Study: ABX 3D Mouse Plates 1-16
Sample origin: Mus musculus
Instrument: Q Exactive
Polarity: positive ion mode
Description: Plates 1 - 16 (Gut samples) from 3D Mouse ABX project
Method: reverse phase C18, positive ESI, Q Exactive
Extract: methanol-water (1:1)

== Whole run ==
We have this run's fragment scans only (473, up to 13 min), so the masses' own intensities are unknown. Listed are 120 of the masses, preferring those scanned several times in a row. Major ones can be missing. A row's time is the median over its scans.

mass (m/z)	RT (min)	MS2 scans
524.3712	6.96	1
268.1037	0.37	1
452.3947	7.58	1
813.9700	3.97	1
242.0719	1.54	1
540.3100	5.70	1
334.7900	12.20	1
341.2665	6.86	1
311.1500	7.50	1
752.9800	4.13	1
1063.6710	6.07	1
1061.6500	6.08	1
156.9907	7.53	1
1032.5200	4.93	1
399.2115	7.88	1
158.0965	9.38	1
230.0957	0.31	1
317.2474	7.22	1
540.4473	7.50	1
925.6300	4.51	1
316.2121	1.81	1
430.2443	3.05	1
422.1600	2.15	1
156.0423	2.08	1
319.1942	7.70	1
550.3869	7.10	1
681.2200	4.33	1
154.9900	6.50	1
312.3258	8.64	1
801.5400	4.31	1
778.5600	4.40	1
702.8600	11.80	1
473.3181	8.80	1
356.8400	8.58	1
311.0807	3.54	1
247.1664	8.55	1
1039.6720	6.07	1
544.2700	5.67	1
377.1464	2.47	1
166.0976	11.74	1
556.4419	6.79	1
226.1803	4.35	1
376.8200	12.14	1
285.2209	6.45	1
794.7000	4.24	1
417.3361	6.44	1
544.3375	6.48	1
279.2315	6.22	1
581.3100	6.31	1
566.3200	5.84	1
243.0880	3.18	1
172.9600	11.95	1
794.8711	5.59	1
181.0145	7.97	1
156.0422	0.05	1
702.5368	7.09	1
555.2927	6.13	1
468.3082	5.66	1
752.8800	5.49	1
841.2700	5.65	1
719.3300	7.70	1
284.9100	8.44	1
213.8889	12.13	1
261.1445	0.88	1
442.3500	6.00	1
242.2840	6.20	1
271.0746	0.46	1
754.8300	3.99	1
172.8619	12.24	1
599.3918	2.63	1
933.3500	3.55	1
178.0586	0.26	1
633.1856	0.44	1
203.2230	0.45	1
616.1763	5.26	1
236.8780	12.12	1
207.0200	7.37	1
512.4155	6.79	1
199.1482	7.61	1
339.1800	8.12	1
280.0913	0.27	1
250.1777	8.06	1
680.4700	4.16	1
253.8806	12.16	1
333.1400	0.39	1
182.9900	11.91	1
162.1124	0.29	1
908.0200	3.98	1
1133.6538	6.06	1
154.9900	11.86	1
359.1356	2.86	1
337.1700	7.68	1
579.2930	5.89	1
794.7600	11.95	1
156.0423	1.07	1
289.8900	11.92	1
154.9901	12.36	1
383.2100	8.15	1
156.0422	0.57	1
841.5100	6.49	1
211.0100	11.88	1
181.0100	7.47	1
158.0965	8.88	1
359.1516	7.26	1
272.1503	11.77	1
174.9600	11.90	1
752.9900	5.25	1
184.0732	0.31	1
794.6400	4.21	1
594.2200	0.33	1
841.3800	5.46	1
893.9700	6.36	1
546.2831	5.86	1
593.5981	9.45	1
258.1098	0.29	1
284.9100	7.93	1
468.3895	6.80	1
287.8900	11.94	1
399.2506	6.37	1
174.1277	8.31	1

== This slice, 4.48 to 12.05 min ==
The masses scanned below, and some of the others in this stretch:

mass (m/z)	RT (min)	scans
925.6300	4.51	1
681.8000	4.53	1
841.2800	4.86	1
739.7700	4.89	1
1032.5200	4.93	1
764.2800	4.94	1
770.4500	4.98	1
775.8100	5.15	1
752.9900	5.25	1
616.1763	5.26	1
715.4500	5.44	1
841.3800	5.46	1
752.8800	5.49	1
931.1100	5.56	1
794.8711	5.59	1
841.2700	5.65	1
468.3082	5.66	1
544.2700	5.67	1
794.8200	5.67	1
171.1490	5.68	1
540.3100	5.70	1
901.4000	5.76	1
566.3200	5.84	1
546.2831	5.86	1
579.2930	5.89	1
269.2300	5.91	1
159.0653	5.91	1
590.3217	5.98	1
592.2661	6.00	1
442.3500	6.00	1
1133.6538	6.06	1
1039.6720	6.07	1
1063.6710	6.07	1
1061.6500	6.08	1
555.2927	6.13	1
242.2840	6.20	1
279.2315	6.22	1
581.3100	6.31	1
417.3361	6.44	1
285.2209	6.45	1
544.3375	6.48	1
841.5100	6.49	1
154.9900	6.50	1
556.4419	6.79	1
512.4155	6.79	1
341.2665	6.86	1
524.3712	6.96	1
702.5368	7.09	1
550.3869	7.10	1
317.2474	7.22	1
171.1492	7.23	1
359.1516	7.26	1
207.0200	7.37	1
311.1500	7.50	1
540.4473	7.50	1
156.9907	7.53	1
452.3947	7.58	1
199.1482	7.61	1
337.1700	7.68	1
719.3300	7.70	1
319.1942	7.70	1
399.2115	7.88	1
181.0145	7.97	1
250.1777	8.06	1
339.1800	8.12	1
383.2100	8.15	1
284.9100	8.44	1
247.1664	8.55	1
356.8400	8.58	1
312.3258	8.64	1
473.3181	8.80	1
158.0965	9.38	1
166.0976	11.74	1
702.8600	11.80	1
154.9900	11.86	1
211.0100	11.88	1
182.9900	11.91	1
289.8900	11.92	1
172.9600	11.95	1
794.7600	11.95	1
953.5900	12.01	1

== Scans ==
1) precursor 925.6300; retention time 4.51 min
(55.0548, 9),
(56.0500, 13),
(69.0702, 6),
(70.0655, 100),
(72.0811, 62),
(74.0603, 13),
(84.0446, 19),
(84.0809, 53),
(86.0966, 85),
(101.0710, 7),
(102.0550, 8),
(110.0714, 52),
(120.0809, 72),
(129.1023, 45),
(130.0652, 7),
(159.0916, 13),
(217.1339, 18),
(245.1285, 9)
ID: Small ions: 159.0916 C10H11N2+, 130.0652 C9H8N+, 129.1023 C6H13N2O+, 120.0809 C8H10N+, 110.0714 C5H8N3+, 102.0550 C4H8NO2+, 101.0710 C4H9N2O+, 86.0966 C5H12N+, 84.0809 C5H10N+, 84.0446 C4H6NO+, 74.0603 C3H8NO+, 72.0811 C4H10N+, 70.0655 C4H8N+, 69.0702 C5H9+, 56.0500 C3H6N+, 55.0548 C4H7+.

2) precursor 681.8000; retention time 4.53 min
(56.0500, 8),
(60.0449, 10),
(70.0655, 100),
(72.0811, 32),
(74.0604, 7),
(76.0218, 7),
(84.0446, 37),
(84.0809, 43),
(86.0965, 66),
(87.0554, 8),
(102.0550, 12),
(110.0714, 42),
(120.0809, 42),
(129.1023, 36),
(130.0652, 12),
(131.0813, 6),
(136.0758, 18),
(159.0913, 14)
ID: Small ions: 159.0913 C10H11N2+, 136.0758 C8H10NO+, 131.0813 C5H11N2O2+, 130.0652 C9H8N+, 129.1023 C6H13N2O+, 120.0809 C8H10N+, 110.0714 C5H8N3+, 102.0550 C4H8NO2+, 87.0554 C3H7N2O+, 86.0965 C5H12N+, 84.0809 C5H10N+, 84.0446 C4H6NO+, 74.0604 C3H8NO+, 72.0811 C4H10N+, 70.0655 C4H8N+, 60.0449 C2H6NO+, 56.0500 C3H6N+.

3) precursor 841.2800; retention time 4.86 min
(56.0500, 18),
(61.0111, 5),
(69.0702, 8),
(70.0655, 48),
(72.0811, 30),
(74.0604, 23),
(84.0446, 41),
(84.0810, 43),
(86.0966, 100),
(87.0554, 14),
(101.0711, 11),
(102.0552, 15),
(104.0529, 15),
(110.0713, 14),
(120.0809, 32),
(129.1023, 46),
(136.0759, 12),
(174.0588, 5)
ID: Small ions: 136.0759 C8H10NO+, 129.1023 C6H13N2O+, 120.0809 C8H10N+, 110.0713 C5H8N3+, 102.0552 C4H8NO2+, 101.0711 C4H9N2O+, 87.0554 C3H7N2O+, 86.0966 C5H12N+, 84.0810 C5H10N+, 84.0446 C4H6NO+, 74.0604 C3H8NO+, 72.0811 C4H10N+, 70.0655 C4H8N+, 69.0702 C5H9+, 56.0500 C3H6N+.

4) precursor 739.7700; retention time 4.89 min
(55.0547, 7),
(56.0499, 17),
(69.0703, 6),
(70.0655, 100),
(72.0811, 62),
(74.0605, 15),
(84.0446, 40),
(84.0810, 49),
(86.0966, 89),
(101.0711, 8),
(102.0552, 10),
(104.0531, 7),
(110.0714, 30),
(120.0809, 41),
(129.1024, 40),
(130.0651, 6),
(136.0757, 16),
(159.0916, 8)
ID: Small ions: 159.0916 C10H11N2+, 136.0757 C8H10NO+, 130.0651 C9H8N+, 129.1024 C6H13N2O+, 120.0809 C8H10N+, 110.0714 C5H8N3+, 102.0552 C4H8NO2+, 101.0711 C4H9N2O+, 86.0966 C5H12N+, 84.0810 C5H10N+, 84.0446 C4H6NO+, 74.0605 C3H8NO+, 72.0811 C4H10N+, 70.0655 C4H8N+, 69.0703 C5H9+, 56.0499 C3H6N+, 55.0547 C4H7+.

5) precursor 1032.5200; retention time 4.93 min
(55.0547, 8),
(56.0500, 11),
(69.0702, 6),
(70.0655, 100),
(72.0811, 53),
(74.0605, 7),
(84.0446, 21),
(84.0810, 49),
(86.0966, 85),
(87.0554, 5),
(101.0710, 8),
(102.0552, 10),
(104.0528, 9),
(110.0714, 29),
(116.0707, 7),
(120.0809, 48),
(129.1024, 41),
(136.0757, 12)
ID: Small ions: 136.0757 C8H10NO+, 129.1024 C6H13N2O+, 120.0809 C8H10N+, 116.0707 C5H10NO2+, 110.0714 C5H8N3+, 102.0552 C4H8NO2+, 101.0710 C4H9N2O+, 87.0554 C3H7N2O+, 86.0966 C5H12N+, 84.0810 C5H10N+, 84.0446 C4H6NO+, 74.0605 C3H8NO+, 72.0811 C4H10N+, 70.0655 C4H8N+, 69.0702 C5H9+, 56.0500 C3H6N+, 55.0547 C4H7+.

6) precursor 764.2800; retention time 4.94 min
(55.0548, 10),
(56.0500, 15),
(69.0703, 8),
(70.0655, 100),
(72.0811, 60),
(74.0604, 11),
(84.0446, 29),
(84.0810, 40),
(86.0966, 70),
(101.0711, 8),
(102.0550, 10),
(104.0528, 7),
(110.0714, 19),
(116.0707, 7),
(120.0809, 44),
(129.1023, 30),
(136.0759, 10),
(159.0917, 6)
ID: Small ions: 159.0917 C10H11N2+, 136.0759 C8H10NO+, 129.1023 C6H13N2O+, 120.0809 C8H10N+, 116.0707 C5H10NO2+, 110.0714 C5H8N3+, 102.0550 C4H8NO2+, 101.0711 C4H9N2O+, 86.0966 C5H12N+, 84.0810 C5H10N+, 84.0446 C4H6NO+, 74.0604 C3H8NO+, 72.0811 C4H10N+, 70.0655 C4H8N+, 69.0703 C5H9+, 56.0500 C3H6N+, 55.0548 C4H7+.

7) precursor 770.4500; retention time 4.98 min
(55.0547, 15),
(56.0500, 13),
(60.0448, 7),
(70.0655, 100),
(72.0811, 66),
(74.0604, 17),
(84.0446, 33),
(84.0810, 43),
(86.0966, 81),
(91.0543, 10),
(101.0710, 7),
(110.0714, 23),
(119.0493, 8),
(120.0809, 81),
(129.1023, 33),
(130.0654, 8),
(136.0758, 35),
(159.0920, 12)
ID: Small ions: 159.0920 C10H11N2+, 136.0758 C8H10NO+, 130.0654 C9H8N+, 129.1023 C6H13N2O+, 120.0809 C8H10N+, 110.0714 C5H8N3+, 101.0710 C4H9N2O+, 91.0543 C7H7+, 86.0966 C5H12N+, 84.0810 C5H10N+, 84.0446 C4H6NO+, 74.0604 C3H8NO+, 72.0811 C4H10N+, 70.0655 C4H8N+, 60.0448 C2H6NO+, 56.0500 C3H6N+, 55.0547 C4H7+.

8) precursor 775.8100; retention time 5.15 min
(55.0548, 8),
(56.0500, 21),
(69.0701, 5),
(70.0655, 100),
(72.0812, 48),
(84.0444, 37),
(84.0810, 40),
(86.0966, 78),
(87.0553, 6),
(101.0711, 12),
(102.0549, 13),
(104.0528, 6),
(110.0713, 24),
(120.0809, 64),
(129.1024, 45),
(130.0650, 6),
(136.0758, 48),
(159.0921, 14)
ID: Small ions: 159.0921 C10H11N2+, 136.0758 C8H10NO+, 130.0650 C9H8N+, 129.1024 C6H13N2O+, 120.0809 C8H10N+, 110.0713 C5H8N3+, 102.0549 C4H8NO2+, 101.0711 C4H9N2O+, 87.0553 C3H7N2O+, 86.0966 C5H12N+, 84.0810 C5H10N+, 84.0444 C4H6NO+, 72.0812 C4H10N+, 70.0655 C4H8N+, 56.0500 C3H6N+, 55.0548 C4H7+.

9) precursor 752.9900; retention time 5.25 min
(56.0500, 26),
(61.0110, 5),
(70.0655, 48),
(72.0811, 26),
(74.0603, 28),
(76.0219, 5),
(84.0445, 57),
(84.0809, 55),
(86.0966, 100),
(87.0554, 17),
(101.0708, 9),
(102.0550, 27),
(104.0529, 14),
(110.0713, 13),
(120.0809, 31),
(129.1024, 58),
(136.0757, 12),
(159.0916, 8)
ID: Small ions: 159.0916 C10H11N2+, 136.0757 C8H10NO+, 129.1024 C6H13N2O+, 120.0809 C8H10N+, 110.0713 C5H8N3+, 102.0550 C4H8NO2+, 101.0708 C4H9N2O+, 87.0554 C3H7N2O+, 86.0966 C5H12N+, 84.0809 C5H10N+, 84.0445 C4H6NO+, 74.0603 C3H8NO+, 72.0811 C4H10N+, 70.0655 C4H8N+, 56.0500 C3H6N+.

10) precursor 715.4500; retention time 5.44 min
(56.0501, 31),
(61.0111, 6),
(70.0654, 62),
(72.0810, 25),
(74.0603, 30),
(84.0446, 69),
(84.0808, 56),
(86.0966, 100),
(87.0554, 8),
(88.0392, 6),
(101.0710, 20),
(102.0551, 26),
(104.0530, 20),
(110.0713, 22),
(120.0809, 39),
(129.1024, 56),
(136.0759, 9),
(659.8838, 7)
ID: Small ions: 136.0759 C8H10NO+, 129.1024 C6H13N2O+, 120.0809 C8H10N+, 110.0713 C5H8N3+, 102.0551 C4H8NO2+, 101.0710 C4H9N2O+, 88.0392 C3H6NO2+, 87.0554 C3H7N2O+, 86.0966 C5H12N+, 84.0808 C5H10N+, 84.0446 C4H6NO+, 74.0603 C3H8NO+, 72.0810 C4H10N+, 70.0654 C4H8N+, 56.0501 C3H6N+.

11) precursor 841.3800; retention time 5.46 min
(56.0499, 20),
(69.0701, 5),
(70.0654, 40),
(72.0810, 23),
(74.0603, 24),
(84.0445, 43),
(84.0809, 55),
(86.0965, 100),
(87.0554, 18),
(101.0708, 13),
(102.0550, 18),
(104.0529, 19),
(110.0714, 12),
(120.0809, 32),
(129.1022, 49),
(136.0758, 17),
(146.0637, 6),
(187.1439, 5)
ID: Small ions: 136.0758 C8H10NO+, 129.1022 C6H13N2O+, 120.0809 C8H10N+, 110.0714 C5H8N3+, 102.0550 C4H8NO2+, 101.0708 C4H9N2O+, 87.0554 C3H7N2O+, 86.0965 C5H12N+, 84.0809 C5H10N+, 84.0445 C4H6NO+, 74.0603 C3H8NO+, 72.0810 C4H10N+, 70.0654 C4H8N+, 69.0701 C5H9+, 56.0499 C3H6N+.

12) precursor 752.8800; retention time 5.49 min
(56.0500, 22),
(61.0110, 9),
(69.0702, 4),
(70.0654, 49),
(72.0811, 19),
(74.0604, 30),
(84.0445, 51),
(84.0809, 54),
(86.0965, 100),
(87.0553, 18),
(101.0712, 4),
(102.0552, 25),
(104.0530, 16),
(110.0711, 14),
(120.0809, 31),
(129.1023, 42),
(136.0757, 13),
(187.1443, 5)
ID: Small ions: 136.0757 C8H10NO+, 129.1023 C6H13N2O+, 120.0809 C8H10N+, 110.0711 C5H8N3+, 102.0552 C4H8NO2+, 87.0553 C3H7N2O+, 86.0965 C5H12N+, 84.0809 C5H10N+, 84.0445 C4H6NO+, 74.0604 C3H8NO+, 72.0811 C4H10N+, 70.0654 C4H8N+, 56.0500 C3H6N+.

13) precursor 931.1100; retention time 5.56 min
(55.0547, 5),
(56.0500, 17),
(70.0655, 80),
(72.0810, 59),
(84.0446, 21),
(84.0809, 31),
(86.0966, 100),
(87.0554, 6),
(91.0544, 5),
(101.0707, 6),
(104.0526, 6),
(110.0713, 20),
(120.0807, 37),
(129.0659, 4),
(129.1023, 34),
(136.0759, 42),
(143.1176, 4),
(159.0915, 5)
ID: Small ions: 136.0759 C8H10NO+, 129.1023 C6H13N2O+, 120.0807 C8H10N+, 110.0713 C5H8N3+, 101.0707 C4H9N2O+, 91.0544 C7H7+, 87.0554 C3H7N2O+, 86.0966 C5H12N+, 84.0809 C5H10N+, 84.0446 C4H6NO+, 72.0810 C4H10N+, 70.0655 C4H8N+, 56.0500 C3H6N+, 55.0547 C4H7+.

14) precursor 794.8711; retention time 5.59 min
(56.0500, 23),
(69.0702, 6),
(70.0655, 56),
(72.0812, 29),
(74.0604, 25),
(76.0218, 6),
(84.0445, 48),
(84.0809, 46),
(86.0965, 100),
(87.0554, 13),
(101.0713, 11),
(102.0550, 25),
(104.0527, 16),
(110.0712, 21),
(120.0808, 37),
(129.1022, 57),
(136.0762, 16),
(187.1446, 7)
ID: Small ions: 136.0762 C8H10NO+, 129.1022 C6H13N2O+, 120.0808 C8H10N+, 110.0712 C5H8N3+, 102.0550 C4H8NO2+, 101.0713 C4H9N2O+, 87.0554 C3H7N2O+, 86.0965 C5H12N+, 84.0809 C5H10N+, 84.0445 C4H6NO+, 74.0604 C3H8NO+, 72.0812 C4H10N+, 70.0655 C4H8N+, 69.0702 C5H9+, 56.0500 C3H6N+.

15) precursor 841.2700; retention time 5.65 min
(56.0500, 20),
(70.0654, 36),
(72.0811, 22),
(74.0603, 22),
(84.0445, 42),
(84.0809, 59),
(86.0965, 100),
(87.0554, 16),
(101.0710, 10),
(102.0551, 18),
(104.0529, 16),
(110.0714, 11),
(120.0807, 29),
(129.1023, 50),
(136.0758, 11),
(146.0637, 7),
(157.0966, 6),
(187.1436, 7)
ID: Small ions: 136.0758 C8H10NO+, 129.1023 C6H13N2O+, 120.0807 C8H10N+, 110.0714 C5H8N3+, 102.0551 C4H8NO2+, 101.0710 C4H9N2O+, 87.0554 C3H7N2O+, 86.0965 C5H12N+, 84.0809 C5H10N+, 84.0445 C4H6NO+, 74.0603 C3H8NO+, 72.0811 C4H10N+, 70.0654 C4H8N+, 56.0500 C3H6N+.

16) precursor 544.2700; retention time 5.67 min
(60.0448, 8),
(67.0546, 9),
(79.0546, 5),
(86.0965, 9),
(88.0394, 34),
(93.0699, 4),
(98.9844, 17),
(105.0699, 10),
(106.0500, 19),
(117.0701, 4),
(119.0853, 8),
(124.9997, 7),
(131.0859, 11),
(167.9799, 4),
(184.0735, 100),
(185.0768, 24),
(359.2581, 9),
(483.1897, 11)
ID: Likely the lipid LPS 20:5 (C26H42NO9P, [M+H]+).
Peaks:
  359.2581 C23H35O3+
  184.0735 C5H15NO4P+
  131.0859 C10H11+
  124.9997 C2H6O4P+
  119.0853 C9H11+
  117.0701 C9H9+
  106.0500 C3H8NO3+
  105.0699 C8H9+
  98.9844 H4O4P+
  93.0699 C7H9+
  88.0394 C3H6NO2+
  86.0965 C5H12N+
  79.0546 C6H7+
  67.0546 C5H7+
  60.0448 C2H6NO+

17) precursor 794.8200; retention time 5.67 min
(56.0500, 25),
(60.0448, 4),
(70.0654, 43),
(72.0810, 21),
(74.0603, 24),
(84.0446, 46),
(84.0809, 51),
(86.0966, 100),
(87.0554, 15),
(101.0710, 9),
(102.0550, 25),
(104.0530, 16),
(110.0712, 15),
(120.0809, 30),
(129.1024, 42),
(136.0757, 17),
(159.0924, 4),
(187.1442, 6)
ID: Small ions: 136.0757 C8H10NO+, 129.1024 C6H13N2O+, 120.0809 C8H10N+, 110.0712 C5H8N3+, 102.0550 C4H8NO2+, 101.0710 C4H9N2O+, 87.0554 C3H7N2O+, 86.0966 C5H12N+, 84.0809 C5H10N+, 84.0446 C4H6NO+, 74.0603 C3H8NO+, 72.0810 C4H10N+, 70.0654 C4H8N+, 56.0500 C3H6N+.

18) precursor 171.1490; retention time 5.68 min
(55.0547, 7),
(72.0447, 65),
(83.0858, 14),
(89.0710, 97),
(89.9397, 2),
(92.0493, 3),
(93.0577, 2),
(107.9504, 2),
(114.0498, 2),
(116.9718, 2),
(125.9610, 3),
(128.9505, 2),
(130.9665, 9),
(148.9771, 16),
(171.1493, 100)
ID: [M+H]+ of C9H18N2O; best candidate, uncertain: 3-Cyclohexyl-1,1-dimethylurea, CN(C)C(=O)NC1CCCCC1.
Possible structures for C9H18N2O [M+H]+ (probability):
  3-Cyclohexyl-1,1-dimethylurea, CN(C)C(=O)NC1CCCCC1 58%
  none of these 42%
Peaks:
  171.1493 C9H19N2O+ (precursor)
  89.0710 C3H9N2O+ loss of C6H10
  83.0858 C6H11+ loss of C3H8N2O
  72.0447 C3H6NO+ loss of C6H13N
  55.0547 C4H7+

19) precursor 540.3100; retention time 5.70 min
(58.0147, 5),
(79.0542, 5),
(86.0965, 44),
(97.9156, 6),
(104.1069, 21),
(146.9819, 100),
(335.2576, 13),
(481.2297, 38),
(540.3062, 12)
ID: Small ions: 104.1069 C5H14NO+, 86.0965 C5H12N+, 79.0542 C6H7+.

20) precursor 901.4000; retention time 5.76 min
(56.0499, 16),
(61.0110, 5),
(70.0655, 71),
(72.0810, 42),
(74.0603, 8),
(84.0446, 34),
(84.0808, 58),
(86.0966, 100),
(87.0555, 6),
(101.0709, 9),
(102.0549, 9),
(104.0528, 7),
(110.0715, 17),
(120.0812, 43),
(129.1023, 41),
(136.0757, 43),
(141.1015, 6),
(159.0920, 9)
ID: Small ions: 159.0920 C10H11N2+, 136.0757 C8H10NO+, 129.1023 C6H13N2O+, 120.0812 C8H10N+, 110.0715 C5H8N3+, 102.0549 C4H8NO2+, 101.0709 C4H9N2O+, 87.0555 C3H7N2O+, 86.0966 C5H12N+, 84.0808 C5H10N+, 84.0446 C4H6NO+, 74.0603 C3H8NO+, 72.0810 C4H10N+, 70.0655 C4H8N+, 56.0499 C3H6N+.

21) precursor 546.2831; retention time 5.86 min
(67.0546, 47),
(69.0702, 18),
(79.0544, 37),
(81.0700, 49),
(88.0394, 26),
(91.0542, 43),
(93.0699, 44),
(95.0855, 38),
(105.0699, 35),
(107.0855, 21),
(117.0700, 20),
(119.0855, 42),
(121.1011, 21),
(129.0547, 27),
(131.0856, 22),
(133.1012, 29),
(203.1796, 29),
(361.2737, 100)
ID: A weak lead: LPS 20:4, C26H44NO9P, [M+H]+.
Peaks:
  361.2737 C23H37O3+
  203.1796 C15H23+
  133.1012 C10H13+
  131.0856 C10H11+
  129.0547 C6H9O3+
  121.1011 C9H13+
  119.0855 C9H11+
  117.0700 C9H9+
  107.0855 C8H11+
  105.0699 C8H9+
  95.0855 C7H11+
  93.0699 C7H9+
  91.0542 C7H7+
  88.0394 C3H6NO2+
  81.0700 C6H9+
  79.0544 C6H7+
  69.0702 C5H9+
  67.0546 C5H7+

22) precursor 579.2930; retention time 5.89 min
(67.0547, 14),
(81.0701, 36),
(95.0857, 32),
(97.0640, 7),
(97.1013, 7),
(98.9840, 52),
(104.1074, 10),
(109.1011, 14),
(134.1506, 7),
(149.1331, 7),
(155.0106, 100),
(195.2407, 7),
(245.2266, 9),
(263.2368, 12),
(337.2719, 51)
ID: Best ion formula, uncertain: C27H48O11P+.
Peaks:
  263.2368 C18H31O+
  245.2266 C18H29+
  155.0106 C3H8O5P+
  149.1331 C11H17+
  109.1011 C8H13+
  98.9840 H4O4P+
  97.1013 C7H13+
  97.0640 C6H9O+
  95.0857 C7H11+
  81.0701 C6H9+
  67.0547 C5H7+

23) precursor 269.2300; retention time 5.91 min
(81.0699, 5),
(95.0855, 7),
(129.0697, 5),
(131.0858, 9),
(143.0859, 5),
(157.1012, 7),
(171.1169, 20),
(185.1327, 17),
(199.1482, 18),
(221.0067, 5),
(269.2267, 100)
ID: Small ions: 95.0855 C7H11+, 81.0699 C6H9+.

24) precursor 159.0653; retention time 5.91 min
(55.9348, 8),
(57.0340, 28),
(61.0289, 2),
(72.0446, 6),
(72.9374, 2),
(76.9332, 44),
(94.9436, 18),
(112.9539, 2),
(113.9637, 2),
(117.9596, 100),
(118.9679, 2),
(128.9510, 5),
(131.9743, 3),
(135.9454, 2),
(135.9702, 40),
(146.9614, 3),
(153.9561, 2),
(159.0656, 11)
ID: C7H11O4+; most likely C7H10O4 as [M+H]+. No structure assigned. Some main peaks are unassigned, so the spectrum may be mixed.

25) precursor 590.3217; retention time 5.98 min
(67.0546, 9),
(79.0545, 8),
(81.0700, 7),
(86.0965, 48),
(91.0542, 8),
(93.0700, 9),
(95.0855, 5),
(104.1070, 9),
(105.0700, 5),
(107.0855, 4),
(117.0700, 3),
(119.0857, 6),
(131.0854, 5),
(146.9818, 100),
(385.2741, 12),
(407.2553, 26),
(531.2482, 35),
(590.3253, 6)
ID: A weak lead: LPC 22:6, C30H50NO7P, [M+Na]+.
Peaks:
  590.3253 C30H50NNaO7P+ (precursor)
  531.2482 C27H41NaO7P+ loss of C3H9N
  385.2741 C25H37O3+
  146.9818 C2H5NaO4P+
  131.0854 C10H11+
  119.0857 C9H11+
  105.0700 C8H9+
  104.1070 C5H14NO+
  95.0855 C7H11+
  93.0700 C7H9+
  91.0542 C7H7+
  86.0965 C5H12N+
  81.0700 C6H9+
  79.0545 C6H7+
  67.0546 C5H7+

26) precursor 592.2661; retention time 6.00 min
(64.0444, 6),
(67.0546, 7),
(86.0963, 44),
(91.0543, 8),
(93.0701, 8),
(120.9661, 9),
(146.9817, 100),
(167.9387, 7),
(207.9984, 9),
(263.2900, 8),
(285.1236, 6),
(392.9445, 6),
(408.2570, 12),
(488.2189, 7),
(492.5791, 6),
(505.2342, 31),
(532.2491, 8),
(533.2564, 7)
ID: A weak lead: LPS 22:6, C28H44NO9P, [M+Na]+.
Peaks:
  285.1236 C12H23NaO4P+
  207.9984 C3H8NNaO6P+
  146.9817 C2H5NaO4P+
  93.0701 C7H9+
  91.0543 C7H7+
  86.0963 C5H12N+
  67.0546 C5H7+

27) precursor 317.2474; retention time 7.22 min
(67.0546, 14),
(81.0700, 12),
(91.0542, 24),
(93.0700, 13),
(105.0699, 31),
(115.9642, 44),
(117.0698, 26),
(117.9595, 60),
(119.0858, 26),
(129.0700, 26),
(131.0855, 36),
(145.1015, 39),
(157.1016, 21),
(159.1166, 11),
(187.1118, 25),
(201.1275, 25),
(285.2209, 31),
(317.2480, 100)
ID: Composition C21H33O2+; not identified further.
Peaks:
  317.2480 C21H33O2+ (precursor)
  285.2209 C20H29O+ loss of CH4O
  201.1275 C14H17O+
  187.1118 C13H15O+
  159.1166 C12H15+
  157.1016 C12H13+
  145.1015 C11H13+
  131.0855 C10H11+
  129.0700 C10H9+
  119.0858 C9H11+
  117.0698 C9H9+
  105.0699 C8H9+
  93.0700 C7H9+
  91.0542 C7H7+
  81.0700 C6H9+
  67.0546 C5H7+

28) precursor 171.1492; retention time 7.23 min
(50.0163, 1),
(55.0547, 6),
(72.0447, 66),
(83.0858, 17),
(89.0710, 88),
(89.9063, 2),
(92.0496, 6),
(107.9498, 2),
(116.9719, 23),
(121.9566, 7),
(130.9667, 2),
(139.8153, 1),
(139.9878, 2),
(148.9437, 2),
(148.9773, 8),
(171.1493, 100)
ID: [M+H]+ of C9H18N2O; best candidate, uncertain: 3-Cyclohexyl-1,1-dimethylurea, CN(C)C(=O)NC1CCCCC1.
Possible structures for C9H18N2O [M+H]+ (probability):
  3-Cyclohexyl-1,1-dimethylurea, CN(C)C(=O)NC1CCCCC1 58%
  none of these 42%
Peaks:
  171.1493 C9H19N2O+ (precursor)
  92.0496 C6H6N+
  89.0710 C3H9N2O+ loss of C6H10
  83.0858 C6H11+ loss of C3H8N2O
  72.0447 C3H6NO+ loss of C6H13N
  55.0547 C4H7+

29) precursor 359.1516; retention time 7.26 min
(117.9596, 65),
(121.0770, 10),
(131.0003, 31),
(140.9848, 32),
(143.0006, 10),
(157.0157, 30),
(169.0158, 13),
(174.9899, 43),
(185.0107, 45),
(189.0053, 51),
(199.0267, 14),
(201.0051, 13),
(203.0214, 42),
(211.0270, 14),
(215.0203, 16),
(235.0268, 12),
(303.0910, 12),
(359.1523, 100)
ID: Likely metal adduct ion. This scan alone may not settle the call.

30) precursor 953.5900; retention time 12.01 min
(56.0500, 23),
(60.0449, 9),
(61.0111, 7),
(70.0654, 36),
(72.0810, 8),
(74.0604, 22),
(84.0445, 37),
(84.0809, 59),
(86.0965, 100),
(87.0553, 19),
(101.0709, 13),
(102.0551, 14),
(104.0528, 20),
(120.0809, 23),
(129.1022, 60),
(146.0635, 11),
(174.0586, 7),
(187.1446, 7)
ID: Small ions: 129.1022 C6H13N2O+, 120.0809 C8H10N+, 102.0551 C4H8NO2+, 101.0709 C4H9N2O+, 87.0553 C3H7N2O+, 86.0965 C5H12N+, 84.0809 C5H10N+, 84.0445 C4H6NO+, 74.0604 C3H8NO+, 72.0810 C4H10N+, 70.0654 C4H8N+, 60.0449 C2H6NO+, 56.0500 C3H6N+.

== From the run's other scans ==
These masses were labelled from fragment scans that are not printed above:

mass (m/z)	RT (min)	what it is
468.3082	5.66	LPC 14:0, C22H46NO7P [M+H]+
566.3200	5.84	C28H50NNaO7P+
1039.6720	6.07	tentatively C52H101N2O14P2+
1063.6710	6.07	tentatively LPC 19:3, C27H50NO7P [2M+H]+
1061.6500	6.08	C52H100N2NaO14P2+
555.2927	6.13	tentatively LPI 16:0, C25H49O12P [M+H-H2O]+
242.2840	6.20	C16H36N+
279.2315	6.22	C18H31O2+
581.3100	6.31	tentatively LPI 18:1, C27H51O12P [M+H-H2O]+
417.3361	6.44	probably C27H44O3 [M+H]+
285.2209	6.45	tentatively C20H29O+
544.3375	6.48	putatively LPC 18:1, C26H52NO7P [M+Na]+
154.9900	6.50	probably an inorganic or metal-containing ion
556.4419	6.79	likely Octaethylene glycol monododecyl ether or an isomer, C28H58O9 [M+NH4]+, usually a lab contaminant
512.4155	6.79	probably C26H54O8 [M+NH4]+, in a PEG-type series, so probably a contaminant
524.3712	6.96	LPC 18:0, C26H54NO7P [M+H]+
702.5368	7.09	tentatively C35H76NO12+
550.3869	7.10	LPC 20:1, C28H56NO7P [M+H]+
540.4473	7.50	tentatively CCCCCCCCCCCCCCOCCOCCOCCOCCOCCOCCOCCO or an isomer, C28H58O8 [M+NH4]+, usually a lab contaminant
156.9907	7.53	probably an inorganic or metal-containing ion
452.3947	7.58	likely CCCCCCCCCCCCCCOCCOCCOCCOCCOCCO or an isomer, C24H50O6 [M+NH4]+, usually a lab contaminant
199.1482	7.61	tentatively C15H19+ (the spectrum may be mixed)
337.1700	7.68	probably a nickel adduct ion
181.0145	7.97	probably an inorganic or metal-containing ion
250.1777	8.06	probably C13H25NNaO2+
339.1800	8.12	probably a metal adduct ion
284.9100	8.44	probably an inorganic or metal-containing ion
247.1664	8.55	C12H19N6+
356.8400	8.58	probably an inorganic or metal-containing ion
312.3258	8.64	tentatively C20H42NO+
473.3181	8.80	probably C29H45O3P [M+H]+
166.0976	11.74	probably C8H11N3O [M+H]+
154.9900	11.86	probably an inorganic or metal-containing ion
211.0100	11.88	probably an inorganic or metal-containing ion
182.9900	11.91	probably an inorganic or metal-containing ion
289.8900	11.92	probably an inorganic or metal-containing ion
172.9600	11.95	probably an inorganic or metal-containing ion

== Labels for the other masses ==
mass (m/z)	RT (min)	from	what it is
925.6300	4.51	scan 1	not assigned
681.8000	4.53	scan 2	not assigned
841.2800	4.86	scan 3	not assigned
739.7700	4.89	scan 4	not assigned
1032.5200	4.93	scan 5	not assigned
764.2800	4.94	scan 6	not assigned
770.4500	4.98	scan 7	not assigned
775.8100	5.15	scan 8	not assigned
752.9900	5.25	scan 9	not assigned
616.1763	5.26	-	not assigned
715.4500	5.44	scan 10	not assigned
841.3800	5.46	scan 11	not assigned
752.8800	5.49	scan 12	not assigned
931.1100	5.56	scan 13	not assigned
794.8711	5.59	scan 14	not assigned
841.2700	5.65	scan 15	not assigned
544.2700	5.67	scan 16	likely LPS 20:5, C26H42NO9P [M+H]+
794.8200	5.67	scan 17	not assigned
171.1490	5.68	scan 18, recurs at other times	tentatively 3-Cyclohexyl-1,1-dimethylurea, C9H18N2O [M+H]+ (perhaps background, or a peak's tail)
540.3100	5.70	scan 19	not assigned
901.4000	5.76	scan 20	not assigned
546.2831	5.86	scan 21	tentatively LPS 20:4, C26H44NO9P [M+H]+
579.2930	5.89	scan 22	tentatively C27H48O11P+
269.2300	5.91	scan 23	not assigned
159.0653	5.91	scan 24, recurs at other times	probably C7H10O4 [M+H]+ (the spectrum may be mixed) (perhaps background, or a peak's tail)
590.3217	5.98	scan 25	tentatively LPC 22:6, C30H50NO7P [M+Na]+
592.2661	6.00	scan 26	tentatively LPS 22:6, C28H44NO9P [M+Na]+
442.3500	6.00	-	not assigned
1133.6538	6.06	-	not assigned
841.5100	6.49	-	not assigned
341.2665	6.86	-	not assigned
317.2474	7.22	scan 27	C21H33O2+
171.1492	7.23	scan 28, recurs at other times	tentatively 3-Cyclohexyl-1,1-dimethylurea, C9H18N2O [M+H]+ (perhaps background, or a peak's tail)
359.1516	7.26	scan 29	probably a metal adduct ion
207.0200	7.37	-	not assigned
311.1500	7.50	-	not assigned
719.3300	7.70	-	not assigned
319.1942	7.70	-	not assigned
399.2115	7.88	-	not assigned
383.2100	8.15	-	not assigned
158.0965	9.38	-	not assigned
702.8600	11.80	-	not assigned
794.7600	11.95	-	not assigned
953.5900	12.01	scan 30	not assigned